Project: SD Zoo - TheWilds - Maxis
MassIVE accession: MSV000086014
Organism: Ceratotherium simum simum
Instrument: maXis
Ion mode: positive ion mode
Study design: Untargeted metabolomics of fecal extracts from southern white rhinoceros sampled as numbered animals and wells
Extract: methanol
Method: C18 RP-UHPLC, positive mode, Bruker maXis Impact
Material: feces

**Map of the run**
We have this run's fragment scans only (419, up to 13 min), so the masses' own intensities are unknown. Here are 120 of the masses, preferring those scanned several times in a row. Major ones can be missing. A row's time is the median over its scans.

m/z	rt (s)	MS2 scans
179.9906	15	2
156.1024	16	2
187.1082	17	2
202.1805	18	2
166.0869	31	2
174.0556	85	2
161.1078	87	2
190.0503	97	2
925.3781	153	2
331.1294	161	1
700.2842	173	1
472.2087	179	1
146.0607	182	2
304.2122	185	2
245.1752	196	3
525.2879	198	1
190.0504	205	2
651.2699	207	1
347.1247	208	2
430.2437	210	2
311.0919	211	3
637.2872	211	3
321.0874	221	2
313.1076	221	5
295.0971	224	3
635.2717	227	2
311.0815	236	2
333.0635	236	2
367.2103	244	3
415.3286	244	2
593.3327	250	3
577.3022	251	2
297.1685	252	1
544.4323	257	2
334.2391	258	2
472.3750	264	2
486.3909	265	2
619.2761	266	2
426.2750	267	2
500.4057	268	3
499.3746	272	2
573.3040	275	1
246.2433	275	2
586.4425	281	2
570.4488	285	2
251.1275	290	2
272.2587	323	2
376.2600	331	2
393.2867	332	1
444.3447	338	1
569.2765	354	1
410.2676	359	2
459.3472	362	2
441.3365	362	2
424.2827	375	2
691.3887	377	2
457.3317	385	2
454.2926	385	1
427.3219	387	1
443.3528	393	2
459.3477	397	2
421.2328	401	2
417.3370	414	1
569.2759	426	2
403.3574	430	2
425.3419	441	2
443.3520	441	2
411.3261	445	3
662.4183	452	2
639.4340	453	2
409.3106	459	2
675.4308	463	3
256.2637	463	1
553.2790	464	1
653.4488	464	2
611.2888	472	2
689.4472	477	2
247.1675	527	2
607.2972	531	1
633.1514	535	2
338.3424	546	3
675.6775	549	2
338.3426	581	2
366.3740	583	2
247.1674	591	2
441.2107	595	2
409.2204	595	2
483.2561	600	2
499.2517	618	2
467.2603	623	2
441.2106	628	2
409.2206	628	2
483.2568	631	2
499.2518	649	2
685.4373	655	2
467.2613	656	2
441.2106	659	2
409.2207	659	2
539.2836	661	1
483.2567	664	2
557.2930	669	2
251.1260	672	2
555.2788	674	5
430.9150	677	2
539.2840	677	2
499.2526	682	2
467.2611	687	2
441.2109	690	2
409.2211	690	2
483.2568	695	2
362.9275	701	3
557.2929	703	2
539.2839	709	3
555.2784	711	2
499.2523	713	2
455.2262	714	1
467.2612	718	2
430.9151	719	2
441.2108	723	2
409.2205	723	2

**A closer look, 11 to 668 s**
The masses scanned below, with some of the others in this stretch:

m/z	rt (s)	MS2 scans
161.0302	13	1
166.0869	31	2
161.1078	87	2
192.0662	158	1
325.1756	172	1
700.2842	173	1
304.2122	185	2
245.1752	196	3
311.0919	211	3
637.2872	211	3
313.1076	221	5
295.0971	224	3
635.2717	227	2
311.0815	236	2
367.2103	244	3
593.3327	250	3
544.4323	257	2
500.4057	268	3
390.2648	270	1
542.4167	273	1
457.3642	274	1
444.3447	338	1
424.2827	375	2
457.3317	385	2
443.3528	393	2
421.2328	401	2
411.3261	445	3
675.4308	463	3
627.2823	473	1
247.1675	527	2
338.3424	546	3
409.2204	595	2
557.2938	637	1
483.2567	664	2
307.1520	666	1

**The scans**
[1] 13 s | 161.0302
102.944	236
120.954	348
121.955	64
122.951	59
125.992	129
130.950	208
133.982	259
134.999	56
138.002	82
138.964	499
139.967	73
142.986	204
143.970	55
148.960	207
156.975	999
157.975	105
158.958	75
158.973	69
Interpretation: Likely inorganic or metal-containing ion. Estimated probability 0.80.

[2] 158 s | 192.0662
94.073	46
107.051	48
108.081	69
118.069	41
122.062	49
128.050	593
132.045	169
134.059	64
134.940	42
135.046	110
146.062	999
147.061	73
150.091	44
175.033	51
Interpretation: Likely (2-oxo-2,3-dihydro-1H-indol-3-yl)acetic acid, O=C(O)CC1C(O)=Nc2ccccc21 (C10H9NO3, [M+H]+). Estimated probability 0.86. Likely class: Indoles and derivatives.
Fragment ions: 146.062 = C9H8NO+ (loss of CH2O2); 135.046 = C8H7O2+ (loss of C2H3NO); 134.059 = C8H8NO+ (piece *C1C(O)=Nc2ccccc21); 132.045 = C8H6NO+ (piece *C1C(O)=Nc2ccccc21); 128.050 = C9H6N+ (loss of CH2O2 + H2O); 122.062 = C7H8NO+ (loss of C3H2O2); 108.081 = C7H10N+ (loss of C3O3); 107.051 = C7H7O+ (loss of C3H3NO2)
Possible structures for C10H9NO3 [M+H]+ (probability): (2-oxo-2,3-dihydro-1H-indol-3-yl)acetic acid, O=C(O)CC1C(O)=Nc2ccccc21: 0.86; none of these: 0.14

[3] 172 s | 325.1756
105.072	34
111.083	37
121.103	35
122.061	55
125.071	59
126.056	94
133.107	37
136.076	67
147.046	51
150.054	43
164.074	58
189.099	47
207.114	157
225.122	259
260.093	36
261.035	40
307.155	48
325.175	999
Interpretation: Tentative composition C16H25N2O5+. A better scan would help confirm this. Estimated probability 0.74.
Fragment ions: 325.175 = C16H25N2O5+ precursor; 207.114 = C11H15N2O2+ (loss of C5H10O3); 147.046 = C9H7O2+ (loss of C7H18N2O3); 136.076 = C8H10NO+ (loss of C8H15NO4); 126.056 = C6H8NO2+ (loss of C10H17NO3); 125.071 = C6H9N2O+; 122.061 = C7H8NO+; 121.103 = C9H13+; 105.072 = C8H9+

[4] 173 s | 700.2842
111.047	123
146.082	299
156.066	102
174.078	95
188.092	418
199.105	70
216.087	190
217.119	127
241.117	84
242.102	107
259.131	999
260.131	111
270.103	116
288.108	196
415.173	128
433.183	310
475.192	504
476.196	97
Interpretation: Tentative formulas, best first: C36H41F3N3O8+ 0.84. The first would be C36H40F3N3O8 as [M+H]+. If C36H41F3N3O8+: fragments: 174.078 C7H12NO4+, 146.082 C6H12NO3+, 111.047 C3H8FO3+.

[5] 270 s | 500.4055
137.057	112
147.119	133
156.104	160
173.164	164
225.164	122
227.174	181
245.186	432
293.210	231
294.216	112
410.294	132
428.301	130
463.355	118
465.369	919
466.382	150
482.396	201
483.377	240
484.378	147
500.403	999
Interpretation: Losses from the precursor: H2O to 482.396, H2O + NH3 to 465.369. Tentative formulas, best first: C27H54N3O5+ 0.78. The first would be C27H53N3O5 as [M+H]+. If C27H54N3O5+: fragment formulas: 484.378 C26H50N3O5+, 482.396 C27H52N3O4+, 465.369 C27H49N2O4+, 293.210 C13H29N2O5+, 245.186 C12H25N2O3+, 227.174 C12H23N2O2+, 225.164 C17H21+, 173.164 C9H21N2O+, 137.057 C3H9N2O4+.

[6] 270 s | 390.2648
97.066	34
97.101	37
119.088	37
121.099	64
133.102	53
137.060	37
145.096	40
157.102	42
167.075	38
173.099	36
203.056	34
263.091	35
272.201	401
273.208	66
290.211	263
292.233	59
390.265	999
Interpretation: Likely formula C23H35NO4 ([M+H]+, ion C23H36NO4+). Estimated probability 0.74.
Fragment ions: 390.265 = C23H36NO4+ precursor; 290.211 = C18H28NO2+ (loss of C5H8O2); 273.208 = C15H29O4+ (loss of C8H7N); 272.201 = C18H26NO+ (loss of C5H10O3); 173.099 = C12H13O+; 157.102 = C12H13+; 137.060 = C8H9O2+; 133.102 = C10H13+; 97.101 = C7H13+; 97.066 = C6H9O+

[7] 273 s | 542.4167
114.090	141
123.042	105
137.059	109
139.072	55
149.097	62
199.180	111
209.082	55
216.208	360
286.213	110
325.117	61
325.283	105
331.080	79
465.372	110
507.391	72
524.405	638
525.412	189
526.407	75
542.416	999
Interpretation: Losses from the precursor: H2O to 524.405.

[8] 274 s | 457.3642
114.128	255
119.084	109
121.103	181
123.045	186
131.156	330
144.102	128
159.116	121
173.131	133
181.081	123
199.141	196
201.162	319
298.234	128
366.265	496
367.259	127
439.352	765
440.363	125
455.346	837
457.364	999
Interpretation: By mass alone: 131.156 C7H19N2+, 121.103 C9H13+, 114.128 C7H16N+.

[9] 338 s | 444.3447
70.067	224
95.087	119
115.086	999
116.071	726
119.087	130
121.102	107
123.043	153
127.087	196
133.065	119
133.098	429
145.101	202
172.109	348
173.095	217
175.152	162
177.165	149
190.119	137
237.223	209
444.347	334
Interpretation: Tentative composition C28H46NO3+. The call may need more than this one scan. Estimated probability 0.59.
Fragment ions: 444.347 = C28H46NO3+ precursor; 237.223 = C16H29O+; 177.165 = C13H21+; 173.095 = C12H13O+; 145.101 = C11H13+; 133.065 = C9H9O+; 121.102 = C9H13+; 119.087 = C9H11+; 116.071 = C5H10NO2+; 95.087 = C7H11+; 70.067 = C4H8N+

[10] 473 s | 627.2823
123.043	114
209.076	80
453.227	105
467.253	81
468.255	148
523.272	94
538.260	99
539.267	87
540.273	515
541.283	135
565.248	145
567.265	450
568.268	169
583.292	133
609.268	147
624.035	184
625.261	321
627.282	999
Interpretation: Tentative composition C35H39N4O7+. A better scan would help confirm this. Estimated probability 0.72.
Fragment ions: 627.282 = C35H39N4O7+ precursor; 609.268 = C35H37N4O6+ (loss of H2O); 583.292 = C34H39N4O5+ (loss of CO2); 567.265 = C33H35N4O5+ (loss of C2H4O2); 565.248 = C33H33N4O5+ (loss of C2H6O2); 541.283 = C32H37N4O4+ (loss of C3H2O3); 539.267 = C32H35N4O4+ (loss of C3H4O3); 209.076 = C6H13N2O6+
Possible structures for C35H38N4O7 [M+H]+ (probability): CCC1c2cc3[nH]c4c(c3C)C(=O)C(O)(C(=O)OC)c4c3nc(cc4[nH]c(cc(n2)C1C)c(C(C)=O)c4C)C(C)C3CCC(=O)O: 0.25; none of these: 0.75

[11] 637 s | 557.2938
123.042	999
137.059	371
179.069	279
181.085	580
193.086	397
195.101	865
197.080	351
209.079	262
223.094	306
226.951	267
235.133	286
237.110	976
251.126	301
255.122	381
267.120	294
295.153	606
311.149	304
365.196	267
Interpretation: Tentative formulas, best first: C26H46NaO11+ 0.11.

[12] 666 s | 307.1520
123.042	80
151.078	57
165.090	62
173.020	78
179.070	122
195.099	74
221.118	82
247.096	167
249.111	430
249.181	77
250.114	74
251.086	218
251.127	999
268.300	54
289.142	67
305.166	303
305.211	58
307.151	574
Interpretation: Tentative composition C15H24NaO5+. Estimated probability 0.76.
Fragment ions: 307.151 = C15H24NaO5+ precursor; 289.142 = C15H22NaO4+ (loss of H2O); 251.127 = C12H20NaO4+ (loss of C3H4O); 249.111 = C12H18NaO4+ (loss of C3H6O); 247.096 = C12H16NaO4+ (loss of C3H8O); 221.118 = C13H17O3+; 195.099 = C9H16NaO3+ (loss of C6H8O2); 165.090 = C8H14NaO2+ (loss of C7H10O3)

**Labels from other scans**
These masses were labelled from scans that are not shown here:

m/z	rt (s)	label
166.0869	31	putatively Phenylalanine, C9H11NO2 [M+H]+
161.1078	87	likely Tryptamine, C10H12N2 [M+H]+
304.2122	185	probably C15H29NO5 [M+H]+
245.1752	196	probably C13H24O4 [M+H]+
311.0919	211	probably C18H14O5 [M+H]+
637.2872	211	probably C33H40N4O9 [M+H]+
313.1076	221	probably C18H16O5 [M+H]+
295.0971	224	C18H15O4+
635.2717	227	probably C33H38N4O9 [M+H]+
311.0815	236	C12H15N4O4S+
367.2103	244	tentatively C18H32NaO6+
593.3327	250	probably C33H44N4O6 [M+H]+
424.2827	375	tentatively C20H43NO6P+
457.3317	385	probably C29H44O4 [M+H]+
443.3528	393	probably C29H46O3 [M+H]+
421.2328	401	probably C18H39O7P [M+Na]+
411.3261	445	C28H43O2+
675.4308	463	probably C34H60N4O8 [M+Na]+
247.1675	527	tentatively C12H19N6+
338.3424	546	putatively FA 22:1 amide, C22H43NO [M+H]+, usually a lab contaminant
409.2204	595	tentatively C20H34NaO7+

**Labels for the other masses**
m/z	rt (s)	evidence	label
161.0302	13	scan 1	probably an inorganic or metal-containing ion
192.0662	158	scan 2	likely (2-oxo-2,3-dihydro-1H-indol-3-yl)acetic acid, C10H9NO3 [M+H]+
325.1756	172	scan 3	tentatively C16H25N2O5+
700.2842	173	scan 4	unknown
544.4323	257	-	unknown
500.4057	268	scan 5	unknown
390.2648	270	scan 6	probably C23H35NO4 [M+H]+
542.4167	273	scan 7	unknown
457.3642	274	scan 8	unknown
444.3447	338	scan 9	tentatively C28H46NO3+
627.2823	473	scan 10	tentatively C35H39N4O7+
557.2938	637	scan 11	unknown
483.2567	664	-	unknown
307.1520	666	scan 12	tentatively C15H24NaO5+